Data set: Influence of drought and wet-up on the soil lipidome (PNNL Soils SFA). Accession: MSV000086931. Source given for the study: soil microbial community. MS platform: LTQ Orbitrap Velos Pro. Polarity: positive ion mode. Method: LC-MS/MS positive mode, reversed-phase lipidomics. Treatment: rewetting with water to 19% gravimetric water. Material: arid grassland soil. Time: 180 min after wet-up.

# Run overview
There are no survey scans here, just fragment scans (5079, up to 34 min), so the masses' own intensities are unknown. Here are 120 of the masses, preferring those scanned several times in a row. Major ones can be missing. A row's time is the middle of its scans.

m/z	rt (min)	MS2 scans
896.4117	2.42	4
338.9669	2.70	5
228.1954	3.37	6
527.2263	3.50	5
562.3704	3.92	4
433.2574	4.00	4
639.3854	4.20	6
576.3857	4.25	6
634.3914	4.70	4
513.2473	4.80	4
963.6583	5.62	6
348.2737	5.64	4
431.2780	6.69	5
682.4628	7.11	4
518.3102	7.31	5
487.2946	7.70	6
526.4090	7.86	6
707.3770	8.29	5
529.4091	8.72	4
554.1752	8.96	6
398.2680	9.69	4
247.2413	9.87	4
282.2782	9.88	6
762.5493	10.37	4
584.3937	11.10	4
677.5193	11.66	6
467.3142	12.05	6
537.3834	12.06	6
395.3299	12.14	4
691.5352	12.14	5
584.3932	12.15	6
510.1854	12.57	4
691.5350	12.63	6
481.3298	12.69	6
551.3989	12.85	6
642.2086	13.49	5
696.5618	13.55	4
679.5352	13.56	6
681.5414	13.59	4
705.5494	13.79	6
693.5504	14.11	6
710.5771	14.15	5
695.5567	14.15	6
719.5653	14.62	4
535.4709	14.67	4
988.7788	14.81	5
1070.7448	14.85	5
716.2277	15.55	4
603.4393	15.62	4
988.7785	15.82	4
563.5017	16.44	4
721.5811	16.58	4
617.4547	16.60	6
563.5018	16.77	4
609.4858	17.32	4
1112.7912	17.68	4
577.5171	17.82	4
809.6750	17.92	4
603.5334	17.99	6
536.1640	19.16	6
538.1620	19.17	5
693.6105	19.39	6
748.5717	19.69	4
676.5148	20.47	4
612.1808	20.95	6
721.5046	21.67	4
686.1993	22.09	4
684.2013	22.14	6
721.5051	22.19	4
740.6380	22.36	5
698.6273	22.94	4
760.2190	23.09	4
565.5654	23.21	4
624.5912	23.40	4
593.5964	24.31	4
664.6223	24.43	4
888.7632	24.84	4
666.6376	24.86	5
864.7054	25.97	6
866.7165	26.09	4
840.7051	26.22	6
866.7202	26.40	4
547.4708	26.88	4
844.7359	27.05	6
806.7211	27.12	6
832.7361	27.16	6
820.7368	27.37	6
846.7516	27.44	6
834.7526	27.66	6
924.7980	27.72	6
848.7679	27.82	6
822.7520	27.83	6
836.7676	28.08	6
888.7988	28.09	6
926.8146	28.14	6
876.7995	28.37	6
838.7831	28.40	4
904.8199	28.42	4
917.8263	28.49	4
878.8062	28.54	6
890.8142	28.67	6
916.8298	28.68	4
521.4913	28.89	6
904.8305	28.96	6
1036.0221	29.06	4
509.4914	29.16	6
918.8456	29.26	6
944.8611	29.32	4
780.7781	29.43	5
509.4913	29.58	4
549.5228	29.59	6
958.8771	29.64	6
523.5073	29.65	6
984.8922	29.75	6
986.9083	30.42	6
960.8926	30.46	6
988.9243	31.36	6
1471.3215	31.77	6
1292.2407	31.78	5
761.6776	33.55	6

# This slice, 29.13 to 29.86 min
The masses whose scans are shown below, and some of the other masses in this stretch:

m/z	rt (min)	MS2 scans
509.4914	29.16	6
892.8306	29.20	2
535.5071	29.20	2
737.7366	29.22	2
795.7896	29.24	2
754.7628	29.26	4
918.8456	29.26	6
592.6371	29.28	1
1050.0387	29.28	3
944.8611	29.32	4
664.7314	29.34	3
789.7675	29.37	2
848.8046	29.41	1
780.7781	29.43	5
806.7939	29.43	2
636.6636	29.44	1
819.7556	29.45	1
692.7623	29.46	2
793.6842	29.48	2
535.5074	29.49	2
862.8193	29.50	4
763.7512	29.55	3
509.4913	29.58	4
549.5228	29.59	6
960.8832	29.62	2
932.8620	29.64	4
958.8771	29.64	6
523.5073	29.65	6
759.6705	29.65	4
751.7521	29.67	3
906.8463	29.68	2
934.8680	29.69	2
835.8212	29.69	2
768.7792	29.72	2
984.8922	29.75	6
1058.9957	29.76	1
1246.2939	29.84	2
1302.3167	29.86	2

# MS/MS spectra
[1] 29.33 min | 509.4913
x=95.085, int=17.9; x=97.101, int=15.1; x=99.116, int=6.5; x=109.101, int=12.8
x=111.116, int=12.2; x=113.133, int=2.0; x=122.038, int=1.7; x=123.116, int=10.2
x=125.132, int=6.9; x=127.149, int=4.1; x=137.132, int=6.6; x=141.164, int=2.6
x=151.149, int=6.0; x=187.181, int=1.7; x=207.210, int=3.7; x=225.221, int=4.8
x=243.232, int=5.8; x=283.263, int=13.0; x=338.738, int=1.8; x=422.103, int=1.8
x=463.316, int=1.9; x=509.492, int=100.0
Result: Best ion formula, uncertain: C33H65O3+. Possibly formed in the source. (p = 0.66).
Annotated peaks: m/z 95.085 C7H11+ | m/z 97.101 C7H13+ | m/z 99.116 C7H15+ | m/z 109.101 C8H13+ | m/z 111.116 C8H15+ | m/z 113.133 C8H17+ | m/z 123.116 C9H15+ | m/z 125.132 C9H17+ | m/z 127.149 C9H19+ | m/z 137.132 C10H17+ | m/z 141.164 C10H21+ | m/z 151.149 C11H19+ | m/z 207.210 C15H27+ | m/z 225.221 C15H29O+ | m/z 243.232 C15H31O2+ | m/z 283.263 C18H35O2+ | m/z 509.492 C33H65O3+ (precursor)

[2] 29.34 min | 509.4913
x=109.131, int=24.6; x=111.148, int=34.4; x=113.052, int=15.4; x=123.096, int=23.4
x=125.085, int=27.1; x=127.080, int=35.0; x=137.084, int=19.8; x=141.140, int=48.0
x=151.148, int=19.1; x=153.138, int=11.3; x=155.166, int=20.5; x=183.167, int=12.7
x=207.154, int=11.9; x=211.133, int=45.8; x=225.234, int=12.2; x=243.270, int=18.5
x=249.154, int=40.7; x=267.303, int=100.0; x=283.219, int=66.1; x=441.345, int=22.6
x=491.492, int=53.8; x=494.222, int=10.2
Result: Best ion formula, uncertain: C33H65O3+. Possibly formed in the source. Some main peaks are unassigned, so the spectrum may be mixed.

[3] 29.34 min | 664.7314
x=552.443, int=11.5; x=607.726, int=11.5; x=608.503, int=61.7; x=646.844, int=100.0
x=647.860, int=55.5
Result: Reads as inorganic or metal-containing ion. (p = 0.80)

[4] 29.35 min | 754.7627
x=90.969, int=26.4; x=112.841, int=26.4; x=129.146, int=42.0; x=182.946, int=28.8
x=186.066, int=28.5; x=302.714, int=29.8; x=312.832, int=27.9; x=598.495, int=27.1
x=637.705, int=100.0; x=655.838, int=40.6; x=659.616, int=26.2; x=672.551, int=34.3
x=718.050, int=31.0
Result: Best ion formula, uncertain: C48H100NO4+. This scan alone may not settle the call.

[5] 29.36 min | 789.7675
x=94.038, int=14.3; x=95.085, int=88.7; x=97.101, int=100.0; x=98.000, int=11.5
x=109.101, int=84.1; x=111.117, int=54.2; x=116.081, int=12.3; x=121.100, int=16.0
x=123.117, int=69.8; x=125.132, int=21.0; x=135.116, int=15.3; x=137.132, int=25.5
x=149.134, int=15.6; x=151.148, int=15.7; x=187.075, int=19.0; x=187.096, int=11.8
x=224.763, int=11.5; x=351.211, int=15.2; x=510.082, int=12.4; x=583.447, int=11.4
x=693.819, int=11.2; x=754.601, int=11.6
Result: Best ion formula, uncertain: C52H101O4+. Another ion of the same compound would help confirm this. (p = 0.68).
Annotated peaks: m/z 95.085 C7H11+ | m/z 97.101 C7H13+ | m/z 98.000 C4H2O3+• | m/z 109.101 C8H13+ | m/z 111.117 C8H15+ | m/z 121.100 C9H13+ | m/z 123.117 C9H15+ | m/z 125.132 C9H17+ | m/z 135.116 C10H15+ | m/z 137.132 C10H17+ | m/z 151.148 C11H19+ | m/z 187.096 C9H15O4+

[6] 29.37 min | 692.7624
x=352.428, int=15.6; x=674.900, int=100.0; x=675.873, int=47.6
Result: Reads as inorganic or metal-containing ion. (p = 0.80)

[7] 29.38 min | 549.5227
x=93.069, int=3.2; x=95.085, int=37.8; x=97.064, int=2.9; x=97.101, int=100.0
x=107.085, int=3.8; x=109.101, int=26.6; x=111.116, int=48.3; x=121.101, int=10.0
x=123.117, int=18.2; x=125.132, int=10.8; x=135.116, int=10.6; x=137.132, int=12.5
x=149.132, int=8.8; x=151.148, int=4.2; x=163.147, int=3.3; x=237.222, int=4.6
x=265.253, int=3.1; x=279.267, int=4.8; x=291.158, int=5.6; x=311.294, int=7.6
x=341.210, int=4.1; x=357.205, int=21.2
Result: Best ion formula, uncertain: C36H69O3+. (p = 0.54).
Annotated peaks: m/z 95.085 C7H11+ | m/z 97.101 C7H13+ | m/z 109.101 C8H13+ | m/z 111.116 C8H15+ | m/z 121.101 C9H13+ | m/z 123.117 C9H15+ | m/z 125.132 C9H17+ | m/z 135.116 C10H15+ | m/z 137.132 C10H17+ | m/z 149.132 C11H17+ | m/z 151.148 C11H19+ | m/z 279.267 C19H35O+ | m/z 311.294 C20H39O2+

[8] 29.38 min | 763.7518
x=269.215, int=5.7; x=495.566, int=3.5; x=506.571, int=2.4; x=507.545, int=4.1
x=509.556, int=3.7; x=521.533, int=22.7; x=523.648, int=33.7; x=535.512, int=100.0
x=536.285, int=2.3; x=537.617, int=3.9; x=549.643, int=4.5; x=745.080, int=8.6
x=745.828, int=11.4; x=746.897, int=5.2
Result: Best ion formula, uncertain: C50H99O4+. This scan alone may not settle the call.

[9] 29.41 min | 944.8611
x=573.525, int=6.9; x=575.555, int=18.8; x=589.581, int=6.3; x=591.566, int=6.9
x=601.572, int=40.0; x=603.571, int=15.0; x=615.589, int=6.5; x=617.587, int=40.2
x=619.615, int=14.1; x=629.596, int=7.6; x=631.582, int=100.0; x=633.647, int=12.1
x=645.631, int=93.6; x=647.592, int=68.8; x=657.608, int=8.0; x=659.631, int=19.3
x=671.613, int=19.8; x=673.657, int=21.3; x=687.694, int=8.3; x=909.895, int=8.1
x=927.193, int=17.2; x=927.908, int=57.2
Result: Composition C60H114NO6+; not identified further.

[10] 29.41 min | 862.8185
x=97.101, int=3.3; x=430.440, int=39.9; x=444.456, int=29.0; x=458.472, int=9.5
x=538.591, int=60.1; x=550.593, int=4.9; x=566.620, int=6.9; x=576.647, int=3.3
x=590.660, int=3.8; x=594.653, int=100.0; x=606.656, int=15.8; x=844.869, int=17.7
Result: Best ion formula, uncertain: C55H108NO5+. (p = 0.79).
Annotated peaks: m/z 430.440 C30H56N+ | m/z 444.456 C31H58N+ | m/z 458.472 C32H60N+ | m/z 538.591 C36H76NO+ | m/z 550.593 C37H76NO+ | m/z 566.620 C38H80NO+ | m/z 594.653 C40H84NO+ | m/z 606.656 C41H84NO+

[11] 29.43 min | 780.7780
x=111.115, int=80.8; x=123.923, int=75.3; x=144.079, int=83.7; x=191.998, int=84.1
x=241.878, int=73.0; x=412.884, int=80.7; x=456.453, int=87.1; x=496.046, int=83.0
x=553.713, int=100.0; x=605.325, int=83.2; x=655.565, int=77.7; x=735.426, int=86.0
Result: Best ion formula, uncertain: C50H102NO4+.

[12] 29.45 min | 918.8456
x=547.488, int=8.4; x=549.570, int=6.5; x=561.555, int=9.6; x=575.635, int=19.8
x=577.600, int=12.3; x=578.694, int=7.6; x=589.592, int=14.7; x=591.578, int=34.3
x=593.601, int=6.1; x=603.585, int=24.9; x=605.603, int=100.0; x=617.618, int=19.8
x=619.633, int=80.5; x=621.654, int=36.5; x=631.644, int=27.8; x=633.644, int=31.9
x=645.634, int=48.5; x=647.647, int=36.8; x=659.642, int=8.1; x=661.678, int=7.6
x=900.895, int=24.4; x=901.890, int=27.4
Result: Best ion formula, uncertain: C58H112NO6+.

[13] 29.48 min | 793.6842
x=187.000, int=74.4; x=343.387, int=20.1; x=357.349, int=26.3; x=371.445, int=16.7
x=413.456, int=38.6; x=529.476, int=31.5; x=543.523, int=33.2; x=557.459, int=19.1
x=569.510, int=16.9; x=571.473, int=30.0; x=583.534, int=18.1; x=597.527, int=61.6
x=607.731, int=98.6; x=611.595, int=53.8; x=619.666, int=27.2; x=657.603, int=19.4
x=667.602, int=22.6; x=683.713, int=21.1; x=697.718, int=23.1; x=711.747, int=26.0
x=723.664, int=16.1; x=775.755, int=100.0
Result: Composition C56H89O2+; not identified further. This scan alone may not settle the call. Some main peaks are unassigned, so the spectrum may be mixed.

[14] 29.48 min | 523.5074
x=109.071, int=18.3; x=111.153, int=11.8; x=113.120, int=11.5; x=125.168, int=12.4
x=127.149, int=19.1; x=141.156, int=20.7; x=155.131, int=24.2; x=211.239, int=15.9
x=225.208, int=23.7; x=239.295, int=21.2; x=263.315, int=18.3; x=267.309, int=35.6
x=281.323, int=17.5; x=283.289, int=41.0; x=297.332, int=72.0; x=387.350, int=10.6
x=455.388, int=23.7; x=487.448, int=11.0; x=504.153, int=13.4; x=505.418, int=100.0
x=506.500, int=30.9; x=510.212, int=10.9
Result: Best ion formula, uncertain: C34H67O3+. This scan alone may not settle the call.

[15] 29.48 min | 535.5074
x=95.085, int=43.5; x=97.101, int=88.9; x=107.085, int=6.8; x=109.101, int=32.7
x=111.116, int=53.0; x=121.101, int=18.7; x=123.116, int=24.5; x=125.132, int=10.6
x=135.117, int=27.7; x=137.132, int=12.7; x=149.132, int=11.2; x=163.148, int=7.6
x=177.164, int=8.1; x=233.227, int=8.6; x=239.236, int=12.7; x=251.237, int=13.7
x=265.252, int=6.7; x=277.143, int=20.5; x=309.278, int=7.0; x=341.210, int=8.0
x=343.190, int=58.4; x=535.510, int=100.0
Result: Small ions: 163.148 C12H19+, 149.132 C11H17+, 137.132 C10H17+, 135.117 C10H15+, 125.132 C9H17+, 123.116 C9H15+, 121.101 C9H13+, 111.116 C8H15+, 109.101 C8H13+, 107.085 C8H11+, 97.101 C7H13+, 95.085 C7H11+. No confident formula. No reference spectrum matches.

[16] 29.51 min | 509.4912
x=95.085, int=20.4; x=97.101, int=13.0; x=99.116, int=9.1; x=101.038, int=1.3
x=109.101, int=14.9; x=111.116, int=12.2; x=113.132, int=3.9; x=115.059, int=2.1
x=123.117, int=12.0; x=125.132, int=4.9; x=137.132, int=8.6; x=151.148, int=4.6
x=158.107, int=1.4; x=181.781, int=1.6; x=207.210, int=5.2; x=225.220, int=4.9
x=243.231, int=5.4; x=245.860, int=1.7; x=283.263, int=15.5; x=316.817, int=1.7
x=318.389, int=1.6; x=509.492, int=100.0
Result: Best ion formula, uncertain: C33H65O3+. (p = 0.66).
Annotated peaks: m/z 95.085 C7H11+ | m/z 97.101 C7H13+ | m/z 99.116 C7H15+ | m/z 109.101 C8H13+ | m/z 111.116 C8H15+ | m/z 113.132 C8H17+ | m/z 123.117 C9H15+ | m/z 125.132 C9H17+ | m/z 137.132 C10H17+ | m/z 151.148 C11H19+ | m/z 207.210 C15H27+ | m/z 225.220 C15H29O+ | m/z 243.231 C15H31O2+ | m/z 283.263 C18H35O2+ | m/z 509.492 C33H65O3+ (precursor)

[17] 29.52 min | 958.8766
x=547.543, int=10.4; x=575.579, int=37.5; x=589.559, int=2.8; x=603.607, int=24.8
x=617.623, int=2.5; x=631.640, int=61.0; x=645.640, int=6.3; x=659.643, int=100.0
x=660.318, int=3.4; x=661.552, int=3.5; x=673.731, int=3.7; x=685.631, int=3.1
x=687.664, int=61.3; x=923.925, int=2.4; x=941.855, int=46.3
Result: Composition C61H116NO6+; not identified further.

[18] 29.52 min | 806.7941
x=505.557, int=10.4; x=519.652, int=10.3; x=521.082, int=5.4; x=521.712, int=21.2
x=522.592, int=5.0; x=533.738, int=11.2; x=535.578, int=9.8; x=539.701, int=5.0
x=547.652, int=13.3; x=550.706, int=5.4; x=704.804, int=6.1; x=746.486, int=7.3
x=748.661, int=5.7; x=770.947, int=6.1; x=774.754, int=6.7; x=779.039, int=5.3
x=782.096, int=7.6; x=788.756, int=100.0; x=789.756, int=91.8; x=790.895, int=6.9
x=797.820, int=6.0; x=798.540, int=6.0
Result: Best ion formula, uncertain: C52H104NO4+. This scan alone may not settle the call.

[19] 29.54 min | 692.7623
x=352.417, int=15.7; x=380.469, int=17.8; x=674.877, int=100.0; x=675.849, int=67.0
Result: Reads as inorganic or metal-containing ion. (p = 0.65)

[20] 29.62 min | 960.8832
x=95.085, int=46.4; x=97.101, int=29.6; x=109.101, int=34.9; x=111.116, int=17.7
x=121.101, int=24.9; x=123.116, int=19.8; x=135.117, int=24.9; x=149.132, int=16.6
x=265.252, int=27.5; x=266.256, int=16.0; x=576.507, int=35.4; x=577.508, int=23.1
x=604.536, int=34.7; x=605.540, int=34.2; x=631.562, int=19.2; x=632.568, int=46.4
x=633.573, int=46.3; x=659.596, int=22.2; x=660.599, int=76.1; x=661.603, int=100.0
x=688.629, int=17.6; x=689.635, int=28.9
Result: Best ion formula, uncertain: C61H116NO6+. What was isolated is the M+2 isotope of that ion.

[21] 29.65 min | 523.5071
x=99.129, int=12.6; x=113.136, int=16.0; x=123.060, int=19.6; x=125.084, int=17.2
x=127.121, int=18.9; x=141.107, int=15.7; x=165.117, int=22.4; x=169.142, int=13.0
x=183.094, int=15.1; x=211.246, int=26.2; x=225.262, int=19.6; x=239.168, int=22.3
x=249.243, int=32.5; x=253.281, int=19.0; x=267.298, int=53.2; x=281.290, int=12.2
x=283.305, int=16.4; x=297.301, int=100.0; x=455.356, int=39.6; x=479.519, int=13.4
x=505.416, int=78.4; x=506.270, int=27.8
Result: Best ion formula, uncertain: C34H67O3+. This scan alone may not settle the call.

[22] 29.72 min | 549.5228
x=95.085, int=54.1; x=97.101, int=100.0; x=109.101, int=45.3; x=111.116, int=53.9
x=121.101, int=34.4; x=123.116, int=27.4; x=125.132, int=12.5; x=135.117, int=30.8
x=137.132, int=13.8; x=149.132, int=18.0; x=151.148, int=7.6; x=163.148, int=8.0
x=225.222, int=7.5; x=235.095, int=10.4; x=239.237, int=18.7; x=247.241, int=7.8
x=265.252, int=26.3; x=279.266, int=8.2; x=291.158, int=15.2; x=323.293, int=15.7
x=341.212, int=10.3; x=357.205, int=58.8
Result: Small ions: 163.148 C12H19+, 151.148 C11H19+, 149.132 C11H17+, 137.132 C10H17+, 135.117 C10H15+, 125.132 C9H17+, 123.116 C9H15+, 121.101 C9H13+, 111.116 C8H15+, 109.101 C8H13+, 97.101 C7H13+, 95.085 C7H11+. No confident formula. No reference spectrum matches.

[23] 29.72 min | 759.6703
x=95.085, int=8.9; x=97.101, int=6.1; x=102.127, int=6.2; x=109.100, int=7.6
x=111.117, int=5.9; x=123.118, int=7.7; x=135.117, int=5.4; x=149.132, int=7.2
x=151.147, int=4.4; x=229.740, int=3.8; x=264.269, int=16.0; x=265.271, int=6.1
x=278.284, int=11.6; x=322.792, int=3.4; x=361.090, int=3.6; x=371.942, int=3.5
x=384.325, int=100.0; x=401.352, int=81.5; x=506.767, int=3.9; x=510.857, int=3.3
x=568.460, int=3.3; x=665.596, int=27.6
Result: Small ions: 149.132 C11H17+, 111.117 C8H15+, 109.100 C8H13+, 102.127 C6H16N+, 97.101 C7H13+, 95.085 C7H11+. Tentative formulas, best first: C44H92N2O5P+, score 0.11; C46H87N4O4+, score 0.10. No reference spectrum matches.

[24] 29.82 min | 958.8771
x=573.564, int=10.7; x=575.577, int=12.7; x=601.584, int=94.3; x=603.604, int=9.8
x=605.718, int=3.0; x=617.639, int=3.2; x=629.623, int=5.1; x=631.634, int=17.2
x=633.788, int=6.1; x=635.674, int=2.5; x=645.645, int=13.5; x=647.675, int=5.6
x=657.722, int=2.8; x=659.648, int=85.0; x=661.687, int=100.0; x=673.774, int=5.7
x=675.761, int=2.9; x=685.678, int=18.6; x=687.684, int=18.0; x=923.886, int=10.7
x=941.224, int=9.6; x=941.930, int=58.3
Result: Likely formula C61H112O6 ([M+NH4]+, ion C61H116NO6+).

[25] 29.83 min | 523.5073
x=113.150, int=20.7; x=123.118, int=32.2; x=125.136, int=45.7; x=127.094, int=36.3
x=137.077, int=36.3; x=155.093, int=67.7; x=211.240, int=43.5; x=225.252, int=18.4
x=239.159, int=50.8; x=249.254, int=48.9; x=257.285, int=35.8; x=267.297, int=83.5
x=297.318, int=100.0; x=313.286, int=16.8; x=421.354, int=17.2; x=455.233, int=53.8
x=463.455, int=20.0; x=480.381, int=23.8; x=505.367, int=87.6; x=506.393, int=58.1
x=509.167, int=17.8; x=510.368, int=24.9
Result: Best ion formula, uncertain: C34H67O3+. This scan alone may not settle the call.

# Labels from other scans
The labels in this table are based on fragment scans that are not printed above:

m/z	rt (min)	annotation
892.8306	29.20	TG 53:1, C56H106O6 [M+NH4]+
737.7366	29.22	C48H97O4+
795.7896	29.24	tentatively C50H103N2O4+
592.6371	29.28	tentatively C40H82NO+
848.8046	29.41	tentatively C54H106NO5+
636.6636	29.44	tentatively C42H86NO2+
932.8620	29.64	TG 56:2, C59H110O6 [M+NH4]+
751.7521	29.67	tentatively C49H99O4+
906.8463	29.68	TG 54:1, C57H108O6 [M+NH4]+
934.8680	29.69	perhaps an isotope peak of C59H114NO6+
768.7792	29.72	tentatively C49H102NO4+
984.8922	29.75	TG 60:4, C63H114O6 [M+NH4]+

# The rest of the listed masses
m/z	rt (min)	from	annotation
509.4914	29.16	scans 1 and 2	tentatively C33H65O3+
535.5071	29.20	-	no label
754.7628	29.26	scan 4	tentatively C48H100NO4+
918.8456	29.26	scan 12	tentatively C58H112NO6+
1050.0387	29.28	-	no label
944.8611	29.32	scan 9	probably C60H114NO6+
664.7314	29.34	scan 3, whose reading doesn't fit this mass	no label
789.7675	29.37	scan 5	tentatively C52H101O4+
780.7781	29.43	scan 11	tentatively C50H102NO4+
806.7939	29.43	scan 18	tentatively C52H104NO4+
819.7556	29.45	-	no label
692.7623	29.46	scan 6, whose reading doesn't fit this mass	no label
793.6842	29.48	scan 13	probably C56H89O2+ (the spectrum may be mixed)
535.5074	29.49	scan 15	no label
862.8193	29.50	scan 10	tentatively C55H108NO5+
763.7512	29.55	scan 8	tentatively C50H99O4+
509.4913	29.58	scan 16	tentatively C33H65O3+
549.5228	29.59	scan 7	tentatively C36H69O3+
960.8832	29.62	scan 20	perhaps an isotope peak of C61H116NO6+
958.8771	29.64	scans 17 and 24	probably C61H112O6 [M+NH4]+
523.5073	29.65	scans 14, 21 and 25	tentatively C34H67O3+
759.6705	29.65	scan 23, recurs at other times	no label (perhaps background, or a peak's tail)
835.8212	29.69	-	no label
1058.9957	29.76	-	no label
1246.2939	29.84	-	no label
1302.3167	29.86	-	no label